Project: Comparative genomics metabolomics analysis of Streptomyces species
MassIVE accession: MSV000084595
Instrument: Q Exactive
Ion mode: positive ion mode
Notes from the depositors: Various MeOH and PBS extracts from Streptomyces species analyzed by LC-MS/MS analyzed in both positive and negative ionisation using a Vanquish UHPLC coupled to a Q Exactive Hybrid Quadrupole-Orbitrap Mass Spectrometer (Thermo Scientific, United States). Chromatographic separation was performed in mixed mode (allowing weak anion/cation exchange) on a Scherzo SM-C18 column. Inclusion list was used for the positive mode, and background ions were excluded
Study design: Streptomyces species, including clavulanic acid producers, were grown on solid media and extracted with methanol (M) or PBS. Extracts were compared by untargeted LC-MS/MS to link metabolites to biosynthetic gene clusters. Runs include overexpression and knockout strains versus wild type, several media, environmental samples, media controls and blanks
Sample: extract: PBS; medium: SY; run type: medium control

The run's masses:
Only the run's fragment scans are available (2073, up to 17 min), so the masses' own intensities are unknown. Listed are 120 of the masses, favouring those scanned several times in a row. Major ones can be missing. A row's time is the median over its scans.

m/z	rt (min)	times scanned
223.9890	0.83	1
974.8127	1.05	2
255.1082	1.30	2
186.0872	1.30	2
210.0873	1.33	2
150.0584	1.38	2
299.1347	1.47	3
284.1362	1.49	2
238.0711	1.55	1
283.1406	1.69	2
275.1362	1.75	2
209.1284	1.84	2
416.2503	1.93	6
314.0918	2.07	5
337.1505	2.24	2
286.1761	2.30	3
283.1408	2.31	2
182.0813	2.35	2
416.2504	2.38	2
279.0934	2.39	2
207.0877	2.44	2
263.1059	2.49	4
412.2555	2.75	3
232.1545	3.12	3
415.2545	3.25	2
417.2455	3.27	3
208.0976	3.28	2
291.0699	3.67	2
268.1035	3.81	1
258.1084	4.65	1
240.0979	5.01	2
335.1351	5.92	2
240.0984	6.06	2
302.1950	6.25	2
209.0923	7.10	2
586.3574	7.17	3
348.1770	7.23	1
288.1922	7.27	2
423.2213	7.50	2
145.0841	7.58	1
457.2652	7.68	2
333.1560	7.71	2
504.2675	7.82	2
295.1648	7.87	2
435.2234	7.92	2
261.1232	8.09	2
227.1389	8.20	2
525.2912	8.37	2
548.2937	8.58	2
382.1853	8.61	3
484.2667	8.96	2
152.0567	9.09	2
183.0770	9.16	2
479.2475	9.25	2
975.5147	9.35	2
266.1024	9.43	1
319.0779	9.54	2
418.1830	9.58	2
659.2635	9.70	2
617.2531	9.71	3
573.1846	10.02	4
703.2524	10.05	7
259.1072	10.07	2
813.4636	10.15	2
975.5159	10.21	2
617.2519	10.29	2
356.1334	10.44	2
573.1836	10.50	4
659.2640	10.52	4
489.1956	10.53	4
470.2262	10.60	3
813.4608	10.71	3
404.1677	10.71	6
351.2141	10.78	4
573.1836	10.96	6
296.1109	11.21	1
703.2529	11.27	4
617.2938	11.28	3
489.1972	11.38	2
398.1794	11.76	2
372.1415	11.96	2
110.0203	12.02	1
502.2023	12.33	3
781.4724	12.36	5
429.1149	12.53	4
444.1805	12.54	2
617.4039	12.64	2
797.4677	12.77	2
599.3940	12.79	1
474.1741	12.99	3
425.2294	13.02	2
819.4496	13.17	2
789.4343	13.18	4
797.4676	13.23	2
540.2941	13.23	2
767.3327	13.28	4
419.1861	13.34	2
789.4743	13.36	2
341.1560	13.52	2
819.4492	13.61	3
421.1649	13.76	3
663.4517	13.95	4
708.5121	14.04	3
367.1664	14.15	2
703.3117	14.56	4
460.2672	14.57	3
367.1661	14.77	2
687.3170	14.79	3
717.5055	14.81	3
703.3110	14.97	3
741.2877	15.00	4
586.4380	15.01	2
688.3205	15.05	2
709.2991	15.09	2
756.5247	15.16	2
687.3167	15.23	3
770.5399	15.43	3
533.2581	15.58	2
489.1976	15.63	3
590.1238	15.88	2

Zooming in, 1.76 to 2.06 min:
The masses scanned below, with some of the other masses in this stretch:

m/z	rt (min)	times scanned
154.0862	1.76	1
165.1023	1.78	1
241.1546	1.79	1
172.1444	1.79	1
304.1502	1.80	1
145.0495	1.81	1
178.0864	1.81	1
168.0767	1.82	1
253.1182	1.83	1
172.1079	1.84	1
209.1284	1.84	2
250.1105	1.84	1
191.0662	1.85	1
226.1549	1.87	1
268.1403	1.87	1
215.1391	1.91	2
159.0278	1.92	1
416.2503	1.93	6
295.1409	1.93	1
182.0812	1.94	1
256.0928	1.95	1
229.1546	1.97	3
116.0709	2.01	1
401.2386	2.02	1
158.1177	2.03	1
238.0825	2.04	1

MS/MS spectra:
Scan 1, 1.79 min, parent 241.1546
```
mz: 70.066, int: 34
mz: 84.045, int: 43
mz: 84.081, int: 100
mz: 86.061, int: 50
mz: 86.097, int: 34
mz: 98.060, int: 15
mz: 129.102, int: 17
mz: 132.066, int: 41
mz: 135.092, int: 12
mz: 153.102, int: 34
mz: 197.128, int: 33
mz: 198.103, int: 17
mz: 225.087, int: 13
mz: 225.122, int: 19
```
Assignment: Ion C12H21N2O3+, likely [M+H]+ of C12H20N2O3; structure open.
Assigned peaks: 197.128 C10H17N2O2+ (C2H4O lost) | 153.102 C8H13N2O+ (C4H8O2 lost) | 135.092 C8H11N2+ | 132.066 C5H10NO3+ | 129.102 C6H13N2O+ | 98.060 C5H8NO+ | 86.097 C5H12N+ | 86.061 C4H8NO+ | 84.081 C5H10N+ | 84.045 C4H6NO+ | 70.066 C4H8N+

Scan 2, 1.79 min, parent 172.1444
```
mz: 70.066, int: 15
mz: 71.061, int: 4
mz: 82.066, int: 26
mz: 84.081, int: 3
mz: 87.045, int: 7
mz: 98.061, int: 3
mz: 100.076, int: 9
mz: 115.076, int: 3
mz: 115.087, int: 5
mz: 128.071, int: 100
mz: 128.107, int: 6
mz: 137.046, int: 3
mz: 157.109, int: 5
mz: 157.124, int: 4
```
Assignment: Best ion formula, uncertain: C8H18N3O+. Some main peaks are unassigned, so the spectrum may be mixed.

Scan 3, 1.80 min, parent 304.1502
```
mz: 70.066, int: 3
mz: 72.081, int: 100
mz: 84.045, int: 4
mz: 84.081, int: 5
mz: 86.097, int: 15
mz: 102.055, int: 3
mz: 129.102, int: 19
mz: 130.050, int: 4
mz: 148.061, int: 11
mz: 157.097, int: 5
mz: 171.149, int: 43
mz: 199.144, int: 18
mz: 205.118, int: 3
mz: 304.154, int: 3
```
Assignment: Ion C12H22N3O6+, likely [M+H]+ of C12H21N3O6; structure open.
Assigned peaks: 304.154 C12H22N3O6+ (precursor) | 199.144 C10H19N2O2+ | 171.149 C9H19N2O+ | 157.097 C7H13N2O2+ | 148.061 C5H10NO4+ | 130.050 C5H8NO3+ | 129.102 C6H13N2O+ | 86.097 C5H12N+ | 84.081 C5H10N+ | 84.045 C4H6NO+ | 72.081 C4H10N+

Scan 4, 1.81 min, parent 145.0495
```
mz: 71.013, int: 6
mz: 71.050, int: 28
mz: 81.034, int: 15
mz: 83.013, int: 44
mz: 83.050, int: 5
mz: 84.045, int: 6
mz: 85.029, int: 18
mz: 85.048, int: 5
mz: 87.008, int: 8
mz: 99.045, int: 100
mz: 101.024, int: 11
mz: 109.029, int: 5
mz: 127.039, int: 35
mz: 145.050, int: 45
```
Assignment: Composition C6H9O4+; not identified further.
Assigned peaks: 145.050 C6H9O4+ (precursor) | 127.039 C6H7O3+ (H2O lost) | 109.029 C6H5O2+ (2 H2O lost) | 101.024 C4H5O3+ (C2H4O lost) | 99.045 C5H7O2+ (CH2O2 lost) | 87.008 C3H3O3+ (C3H6O lost) | 85.029 C4H5O2+ (C2H4O2 lost) | 83.050 C5H7O+ (CH2O3 lost) | 83.013 C4H3O2+ (C2H6O2 lost) | 81.034 C5H5O+ (CH2O2 + H2O lost) | 71.050 C4H7O+ (C2H2O3 lost) | 71.013 C3H3O2+ (C3H6O2 lost)

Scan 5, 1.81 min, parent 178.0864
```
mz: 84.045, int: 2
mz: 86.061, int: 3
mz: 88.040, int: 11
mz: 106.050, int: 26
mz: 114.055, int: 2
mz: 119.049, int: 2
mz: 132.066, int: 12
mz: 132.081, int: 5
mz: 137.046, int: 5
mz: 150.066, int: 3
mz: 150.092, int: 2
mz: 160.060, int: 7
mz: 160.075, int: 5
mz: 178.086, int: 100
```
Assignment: Best ion formula, uncertain: C10H12NO2+. This scan alone may not settle the call.

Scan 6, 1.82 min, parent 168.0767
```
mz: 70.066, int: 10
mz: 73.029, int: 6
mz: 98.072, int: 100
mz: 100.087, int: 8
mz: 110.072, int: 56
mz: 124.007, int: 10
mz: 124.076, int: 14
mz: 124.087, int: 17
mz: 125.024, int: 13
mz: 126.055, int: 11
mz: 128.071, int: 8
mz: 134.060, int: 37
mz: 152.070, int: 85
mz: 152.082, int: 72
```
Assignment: Ion C7H10N3O2+, likely [M+H]+ of C7H9N3O2; structure open.

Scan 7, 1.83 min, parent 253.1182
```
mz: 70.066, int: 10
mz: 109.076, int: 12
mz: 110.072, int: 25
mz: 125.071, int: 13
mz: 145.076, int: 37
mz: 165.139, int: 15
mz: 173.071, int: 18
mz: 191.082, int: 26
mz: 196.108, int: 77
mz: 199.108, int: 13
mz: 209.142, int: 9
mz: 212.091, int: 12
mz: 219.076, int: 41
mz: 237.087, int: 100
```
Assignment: Best ion formula, uncertain: C12H17N2O4+.
Assigned peaks: 237.087 C11H13N2O4+ (CH4 lost) | 219.076 C11H11N2O3+ | 212.091 C10H14NO4+ (C2H3N lost) | 199.108 C9H15N2O3+ (C3H2O lost) | 191.082 C10H11N2O2+ (C2H6O2 lost) | 173.071 C10H9N2O+ | 165.139 C10H17N2+ (C2O4 lost) | 145.076 C9H9N2+ | 125.071 C6H9N2O+ | 109.076 C6H9N2+ | 70.066 C4H8N+

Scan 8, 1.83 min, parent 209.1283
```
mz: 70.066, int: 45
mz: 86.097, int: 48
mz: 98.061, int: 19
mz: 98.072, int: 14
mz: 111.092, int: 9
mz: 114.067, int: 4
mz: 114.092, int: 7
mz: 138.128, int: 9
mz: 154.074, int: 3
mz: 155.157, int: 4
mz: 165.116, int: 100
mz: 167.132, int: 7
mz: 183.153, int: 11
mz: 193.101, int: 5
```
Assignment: Composition C11H17N2O2+; not identified further.

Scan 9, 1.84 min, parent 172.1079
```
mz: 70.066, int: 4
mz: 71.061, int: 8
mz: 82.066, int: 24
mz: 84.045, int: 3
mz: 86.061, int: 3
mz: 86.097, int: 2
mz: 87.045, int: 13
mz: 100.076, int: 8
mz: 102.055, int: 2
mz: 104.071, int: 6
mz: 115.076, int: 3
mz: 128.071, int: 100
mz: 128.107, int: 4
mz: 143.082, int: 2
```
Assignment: Composition C7H14N3O2+; not identified further.
Assigned peaks: 128.071 C6H10NO2+ (CH4N2 lost) | 104.071 C4H10NO2+ (C3H4N2 lost) | 100.076 C5H10NO+ (C2H4N2O lost) | 87.045 C4H7O2+ (C3H7N3 lost) | 82.066 C5H8N+ (C2H6N2O2 lost) | 71.061 C3H7N2+

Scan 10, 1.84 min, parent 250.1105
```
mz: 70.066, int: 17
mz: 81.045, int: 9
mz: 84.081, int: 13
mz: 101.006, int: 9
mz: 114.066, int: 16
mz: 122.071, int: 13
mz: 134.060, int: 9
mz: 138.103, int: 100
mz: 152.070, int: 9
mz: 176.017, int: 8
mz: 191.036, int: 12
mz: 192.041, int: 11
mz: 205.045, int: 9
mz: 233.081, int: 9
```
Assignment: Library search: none. Ranked ion formulas (unconfirmed): C13H17ClN3+ 0.54. Top candidate: [M+H]+ of C13H16ClN3. Assuming C13H17ClN3+: assigned product ions: 138.103 C7H12N3+, 122.071 C6H8N3+, 84.081 C5H10N+, 81.045 C4H5N2+, 70.066 C4H8N+.

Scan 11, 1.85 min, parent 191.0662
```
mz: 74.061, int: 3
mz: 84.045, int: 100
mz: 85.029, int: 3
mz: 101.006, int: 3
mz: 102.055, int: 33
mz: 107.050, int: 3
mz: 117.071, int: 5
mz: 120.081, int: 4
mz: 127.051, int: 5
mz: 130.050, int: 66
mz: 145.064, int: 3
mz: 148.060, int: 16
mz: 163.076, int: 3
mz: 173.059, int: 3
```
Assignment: Ion C6H11N2O5+, likely [M+H]+ of C6H10N2O5; structure open. Likely class: Carboxylic acids and derivatives.
Assigned peaks: 148.060 C5H10NO4+ (HNCO lost) | 130.050 C5H8NO3+ (CH3NO2 lost) | 127.051 C5H7N2O2+ (CH2O2 + H2O lost) | 102.055 C4H8NO2+ (C2H3NO3 lost) | 84.045 C4H6NO+
Structure candidates for C6H10N2O5 [M+H]+, most likely first: N-carbamyl-glutamine, NC(=O)NC(CCC(=O)O)C(=O)O, p=42% | 2-amino-5-carbamoyloxy-5-oxopentanoic acid, NC(=O)OC(=O)CCC(N)C(=O)O, p=4% | other, p=54%

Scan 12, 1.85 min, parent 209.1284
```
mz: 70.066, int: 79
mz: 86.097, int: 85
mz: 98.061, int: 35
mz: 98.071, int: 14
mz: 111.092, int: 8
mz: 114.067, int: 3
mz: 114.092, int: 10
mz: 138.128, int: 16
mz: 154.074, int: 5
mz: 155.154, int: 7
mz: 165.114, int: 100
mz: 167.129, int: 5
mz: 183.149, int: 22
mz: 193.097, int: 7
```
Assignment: Composition C11H17N2O2+; not identified further.
Assigned peaks: 193.097 C10H13N2O2+ (CH4 lost) | 138.128 C9H16N+ (C2HNO2 lost) | 114.092 C6H12NO+ (C5H5NO lost) | 111.092 C6H11N2+ (C5H6O2 lost) | 98.061 C5H8NO+ | 86.097 C5H12N+ | 70.066 C4H8N+

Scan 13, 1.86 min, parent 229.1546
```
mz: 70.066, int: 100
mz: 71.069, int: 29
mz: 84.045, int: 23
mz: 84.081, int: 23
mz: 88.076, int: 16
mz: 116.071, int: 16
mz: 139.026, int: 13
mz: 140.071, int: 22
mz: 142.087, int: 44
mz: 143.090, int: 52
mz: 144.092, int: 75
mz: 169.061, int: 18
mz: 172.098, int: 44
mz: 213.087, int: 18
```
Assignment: Best ion formula, uncertain: C11H21N2O3+.
Assigned peaks: 172.098 C8H14NO3+ (C3H7N lost) | 142.087 C7H12NO2+ (C4H9NO lost) | 140.071 C7H10NO2+ (C4H11NO lost) | 116.071 C5H10NO2+ | 88.076 C4H10NO+ | 84.081 C5H10N+ | 84.045 C4H6NO+ | 70.066 C4H8N+

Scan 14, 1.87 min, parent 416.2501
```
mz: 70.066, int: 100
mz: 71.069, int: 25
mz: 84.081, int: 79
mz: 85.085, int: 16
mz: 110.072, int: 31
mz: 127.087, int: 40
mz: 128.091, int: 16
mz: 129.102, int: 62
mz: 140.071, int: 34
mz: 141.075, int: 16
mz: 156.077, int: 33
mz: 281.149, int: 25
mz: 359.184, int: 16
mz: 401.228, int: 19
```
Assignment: Best ion formula, uncertain: C18H34N5O6+. Another ion of the same compound would help confirm this.
Assigned peaks: 401.228 C17H31N5O6+• | 281.149 C12H19N5O3+• | 156.077 C6H10N3O2+ | 140.071 C7H10NO2+ | 129.102 C6H13N2O+ | 127.087 C6H11N2O+ | 110.072 C5H8N3+ | 84.081 C5H10N+ | 70.066 C4H8N+

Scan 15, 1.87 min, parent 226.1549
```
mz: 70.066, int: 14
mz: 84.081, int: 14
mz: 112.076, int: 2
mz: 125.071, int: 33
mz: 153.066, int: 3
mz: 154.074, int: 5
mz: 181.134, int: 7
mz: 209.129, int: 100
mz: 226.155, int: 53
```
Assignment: Ion C11H20N3O2+, likely [M+H]+ of C11H19N3O2; structure open. Likely class: Carboxylic acids and derivatives.
Assigned peaks: 226.155 C11H20N3O2+ (precursor) | 209.129 C11H17N2O2+ (NH3 lost) | 181.134 C10H17N2O+ (CH3NO lost) | 125.071 C6H9N2O+ | 84.081 C5H10N+ | 70.066 C4H8N+

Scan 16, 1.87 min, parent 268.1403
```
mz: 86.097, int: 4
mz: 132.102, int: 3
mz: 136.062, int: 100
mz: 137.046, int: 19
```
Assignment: Ion C11H18N5O3+, likely [M+H]+ of C11H17N5O3; structure open. Likely class: Carboxylic acids and derivatives. This scan alone may not settle the call.
Assigned peaks: 137.046 C5H5N4O+ | 136.062 C5H6N5+ | 86.097 C5H12N+

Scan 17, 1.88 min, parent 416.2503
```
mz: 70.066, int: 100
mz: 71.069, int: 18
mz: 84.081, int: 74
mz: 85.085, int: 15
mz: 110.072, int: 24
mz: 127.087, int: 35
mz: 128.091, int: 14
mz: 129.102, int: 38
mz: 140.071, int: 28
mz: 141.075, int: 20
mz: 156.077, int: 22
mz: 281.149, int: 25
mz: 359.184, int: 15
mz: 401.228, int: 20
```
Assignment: Best ion formula, uncertain: C18H34N5O6+. Another ion of the same compound would help confirm this.
Assigned peaks: 401.228 C17H31N5O6+• | 281.149 C14H21N2O4+ | 156.077 C6H10N3O2+ | 140.071 C7H10NO2+ | 129.102 C6H13N2O+ | 127.087 C6H11N2O+ | 110.072 C5H8N3+ | 84.081 C5H10N+ | 70.066 C4H8N+

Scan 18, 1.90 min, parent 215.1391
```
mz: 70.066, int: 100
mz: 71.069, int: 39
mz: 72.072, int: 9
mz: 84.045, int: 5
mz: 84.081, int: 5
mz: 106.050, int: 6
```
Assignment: Ion C10H19N2O3+, likely [M+H]+ of C10H18N2O3; structure open. Likely class: Carboxylic acids and derivatives.
Assigned peaks: 106.050 C3H8NO3+ | 84.081 C5H10N+ | 84.045 C4H6NO+ | 70.066 C4H8N+
Structure candidates for C10H18N2O3 [M+H]+, most likely first: H-Pro-Val-OH, CC(C)C(NC(=O)C1CCCN1)C(=O)O, p=12% | other, p=88%

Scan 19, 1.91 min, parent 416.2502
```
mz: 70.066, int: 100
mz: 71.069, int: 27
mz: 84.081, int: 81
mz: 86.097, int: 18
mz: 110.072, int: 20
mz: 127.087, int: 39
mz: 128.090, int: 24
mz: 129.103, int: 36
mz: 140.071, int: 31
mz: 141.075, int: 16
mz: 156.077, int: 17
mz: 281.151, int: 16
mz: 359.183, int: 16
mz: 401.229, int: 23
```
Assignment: Best ion formula, uncertain: C18H34N5O6+. Another ion of the same compound would help confirm this.
Assigned peaks: 401.229 C17H31N5O6+• | 281.151 C14H21N2O4+ | 156.077 C6H10N3O2+ | 140.071 C7H10NO2+ | 129.103 C6H13N2O+ | 127.087 C6H11N2O+ | 110.072 C5H8N3+ | 86.097 C5H12N+ | 84.081 C5H10N+ | 70.066 C4H8N+

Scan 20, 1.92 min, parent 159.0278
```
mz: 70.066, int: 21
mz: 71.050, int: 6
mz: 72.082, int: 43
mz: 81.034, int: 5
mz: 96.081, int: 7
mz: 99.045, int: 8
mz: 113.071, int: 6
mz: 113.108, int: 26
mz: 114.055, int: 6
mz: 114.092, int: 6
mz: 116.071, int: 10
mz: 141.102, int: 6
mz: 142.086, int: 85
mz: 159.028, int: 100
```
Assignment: Likely inorganic or metal-containing ion. This scan alone may not settle the call.

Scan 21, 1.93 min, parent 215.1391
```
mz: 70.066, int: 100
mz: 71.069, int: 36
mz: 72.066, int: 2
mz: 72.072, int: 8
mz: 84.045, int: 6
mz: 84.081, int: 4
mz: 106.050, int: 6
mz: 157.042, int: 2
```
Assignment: Ion C10H19N2O3+, likely [M+H]+ of C10H18N2O3; structure open. Likely class: Carboxylic acids and derivatives.
Assigned peaks: 106.050 C3H8NO3+ | 84.081 C5H10N+ | 84.045 C4H6NO+ | 70.066 C4H8N+
Structure candidates for C10H18N2O3 [M+H]+, most likely first: H-Pro-Val-OH, CC(C)C(NC(=O)C1CCCN1)C(=O)O, p=12% | other, p=88%

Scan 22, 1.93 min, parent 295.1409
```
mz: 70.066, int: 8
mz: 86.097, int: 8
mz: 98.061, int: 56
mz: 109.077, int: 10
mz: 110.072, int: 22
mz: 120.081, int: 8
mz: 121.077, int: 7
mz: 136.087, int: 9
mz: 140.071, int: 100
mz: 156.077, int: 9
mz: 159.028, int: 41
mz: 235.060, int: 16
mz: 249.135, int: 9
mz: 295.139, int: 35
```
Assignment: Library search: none. Ranked ion formulas (unconfirmed): C13H19N4O4+ 0.53. Top candidate: [M+H]+ of C13H18N4O4. Assuming C13H19N4O4+: assigned product ions: 249.135 C12H17N4O2+, 156.077 C6H10N3O2+, 140.071 C7H10NO2+, 136.087 C7H10N3+, 121.077 C7H9N2+, 120.081 C8H10N+, 110.072 C5H8N3+, 109.077 C6H9N2+, 98.061 C5H8NO+, 86.097 C5H12N+, 70.066 C4H8N+.

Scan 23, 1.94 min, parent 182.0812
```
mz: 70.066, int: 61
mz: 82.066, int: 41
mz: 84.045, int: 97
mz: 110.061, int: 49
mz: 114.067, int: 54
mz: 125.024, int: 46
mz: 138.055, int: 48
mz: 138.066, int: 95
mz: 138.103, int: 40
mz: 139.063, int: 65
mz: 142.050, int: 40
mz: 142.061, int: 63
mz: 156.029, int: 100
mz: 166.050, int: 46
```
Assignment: Ion C9H12NO3+, likely [M+H]+ of C9H11NO3; structure open.
Assigned peaks: 166.050 C8H8NO3+ (CH4 lost) | 142.050 C6H8NO3+ (C3H4 lost) | 139.063 C7H9NO2+• | 138.055 C7H8NO2+ (C2H4O lost) | 125.024 C6H5O3+ (C3H7N lost) | 110.061 C6H8NO+ (C3H4O2 lost) | 84.045 C4H6NO+ (C5H6O2 lost) | 82.066 C5H8N+ | 70.066 C4H8N+

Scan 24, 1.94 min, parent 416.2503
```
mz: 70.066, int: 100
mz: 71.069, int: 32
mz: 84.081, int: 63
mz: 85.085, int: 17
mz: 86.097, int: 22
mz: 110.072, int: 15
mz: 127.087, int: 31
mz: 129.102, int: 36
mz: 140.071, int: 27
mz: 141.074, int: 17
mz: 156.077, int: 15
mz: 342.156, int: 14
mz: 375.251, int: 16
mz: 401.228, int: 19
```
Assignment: Best ion formula, uncertain: C18H34N5O6+. Another ion of the same compound would help confirm this.
Assigned peaks: 401.228 C17H31N5O6+• | 156.077 C6H10N3O2+ | 140.071 C7H10NO2+ | 129.102 C6H13N2O+ | 127.087 C6H11N2O+ | 110.072 C5H8N3+ | 86.097 C5H12N+ | 84.081 C5H10N+ | 70.066 C4H8N+

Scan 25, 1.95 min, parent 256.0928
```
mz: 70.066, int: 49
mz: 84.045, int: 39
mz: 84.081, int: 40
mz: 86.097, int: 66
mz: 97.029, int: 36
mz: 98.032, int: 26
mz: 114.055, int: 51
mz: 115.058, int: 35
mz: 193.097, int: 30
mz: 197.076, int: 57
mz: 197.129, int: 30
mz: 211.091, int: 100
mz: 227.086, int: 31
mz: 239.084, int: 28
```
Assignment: Composition C10H14N3O5+; not identified further. This scan alone may not settle the call.

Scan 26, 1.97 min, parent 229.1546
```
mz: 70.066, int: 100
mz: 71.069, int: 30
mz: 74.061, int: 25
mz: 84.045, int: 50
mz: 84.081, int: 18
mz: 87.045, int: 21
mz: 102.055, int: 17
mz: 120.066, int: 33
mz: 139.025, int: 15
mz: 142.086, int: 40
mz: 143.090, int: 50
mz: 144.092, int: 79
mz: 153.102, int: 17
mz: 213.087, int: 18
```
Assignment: Ion C11H21N2O3+, likely [M+H]+ of C11H20N2O3; structure open. Likely class: Carboxylic acids and derivatives.
Assigned peaks: 153.102 C8H13N2O+ (C3H8O2 lost) | 142.086 C7H12NO2+ (C4H9NO lost) | 120.066 C4H10NO3+ | 102.055 C4H8NO2+ | 87.045 C4H7O2+ | 84.081 C5H10N+ | 84.045 C4H6NO+ | 74.061 C3H8NO+ | 70.066 C4H8N+

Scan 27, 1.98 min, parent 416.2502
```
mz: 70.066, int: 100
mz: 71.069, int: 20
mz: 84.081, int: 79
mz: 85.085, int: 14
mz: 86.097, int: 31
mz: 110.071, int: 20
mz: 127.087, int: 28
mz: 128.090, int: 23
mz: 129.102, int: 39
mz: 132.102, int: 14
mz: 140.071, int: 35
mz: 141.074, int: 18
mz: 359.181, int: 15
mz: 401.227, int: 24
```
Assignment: Best ion formula, uncertain: C18H34N5O6+. This spectrum alone may not be enough to confirm it.
Assigned peaks: 401.227 C17H31N5O6+• | 359.181 C14H25N5O6+• | 140.071 C7H10NO2+ | 132.102 C6H14NO2+ | 129.102 C6H13N2O+ | 127.087 C6H11N2O+ | 110.071 C5H8N3+ | 86.097 C5H12N+ | 84.081 C5H10N+ | 70.066 C4H8N+

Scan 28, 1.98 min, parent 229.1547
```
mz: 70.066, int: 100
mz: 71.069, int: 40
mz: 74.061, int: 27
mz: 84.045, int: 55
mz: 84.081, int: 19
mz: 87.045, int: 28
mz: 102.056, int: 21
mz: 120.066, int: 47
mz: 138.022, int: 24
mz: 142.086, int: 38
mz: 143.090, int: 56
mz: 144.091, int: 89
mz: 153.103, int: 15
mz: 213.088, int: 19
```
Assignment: Ion C11H21N2O3+, likely [M+H]+ of C11H20N2O3; structure open. Likely class: Carboxylic acids and derivatives.
Assigned peaks: 153.103 C8H13N2O+ (C3H8O2 lost) | 142.086 C7H12NO2+ (C4H9NO lost) | 120.066 C4H10NO3+ | 102.056 C4H8NO2+ | 87.045 C4H7O2+ | 84.081 C5H10N+ | 84.045 C4H6NO+ | 74.061 C3H8NO+ | 70.066 C4H8N+

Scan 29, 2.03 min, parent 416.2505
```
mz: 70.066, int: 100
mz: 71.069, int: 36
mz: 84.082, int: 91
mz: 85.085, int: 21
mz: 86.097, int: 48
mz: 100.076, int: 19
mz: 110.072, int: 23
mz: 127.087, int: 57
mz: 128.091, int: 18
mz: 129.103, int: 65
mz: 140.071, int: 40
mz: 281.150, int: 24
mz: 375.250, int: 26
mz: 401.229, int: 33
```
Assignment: Best ion formula, uncertain: C18H34N5O6+. This spectrum alone may not be enough to confirm it.
Assigned peaks: 281.150 C14H21N2O4+ | 140.071 C7H10NO2+ | 129.103 C6H13N2O+ | 127.087 C6H11N2O+ | 110.072 C5H8N3+ | 100.076 C5H10NO+ | 86.097 C5H12N+ | 84.082 C5H10N+ | 70.066 C4H8N+

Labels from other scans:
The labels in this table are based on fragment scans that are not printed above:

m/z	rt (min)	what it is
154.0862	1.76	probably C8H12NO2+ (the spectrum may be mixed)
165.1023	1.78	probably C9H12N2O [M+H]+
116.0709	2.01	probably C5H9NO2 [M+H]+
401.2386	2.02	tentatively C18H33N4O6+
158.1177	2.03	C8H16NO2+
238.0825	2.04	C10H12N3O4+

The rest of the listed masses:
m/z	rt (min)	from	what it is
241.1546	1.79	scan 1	probably C12H20N2O3 [M+H]+
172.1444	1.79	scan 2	tentatively C8H18N3O+ (the spectrum may be mixed)
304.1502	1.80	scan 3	probably C12H21N3O6 [M+H]+
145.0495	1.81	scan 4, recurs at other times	C6H9O4+ (perhaps background, or a peak's tail)
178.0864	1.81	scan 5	tentatively C10H12NO2+
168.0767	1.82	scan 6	probably C7H9N3O2 [M+H]+
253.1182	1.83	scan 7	tentatively C12H17N2O4+
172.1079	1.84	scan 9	C7H14N3O2+
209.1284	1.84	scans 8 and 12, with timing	probably [M+H-NH3]+ of the molecule that gives 226.1549 (C11H19N3O2)
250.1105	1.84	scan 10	not assigned
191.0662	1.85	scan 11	probably C6H10N2O5 [M+H]+
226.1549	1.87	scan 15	probably C11H19N3O2 [M+H]+
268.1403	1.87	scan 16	probably C11H17N5O3 [M+H]+
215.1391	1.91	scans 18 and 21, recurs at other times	probably C10H18N2O3 [M+H]+ (perhaps background, or a peak's tail)
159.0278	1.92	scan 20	probably an inorganic or metal-containing ion
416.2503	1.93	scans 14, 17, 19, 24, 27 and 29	tentatively C18H34N5O6+
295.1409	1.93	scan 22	not assigned
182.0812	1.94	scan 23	probably C9H11NO3 [M+H]+
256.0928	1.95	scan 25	probably C10H14N3O5+
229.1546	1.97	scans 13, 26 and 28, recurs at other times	probably C11H20N2O3 [M+H]+ (perhaps background, or a peak's tail)

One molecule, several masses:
- At 1.87 min, 2 masses probably come from one molecule, C11H19N3O2: 226.1549 [M+H]+ and 209.1284 [M+H-NH3]+.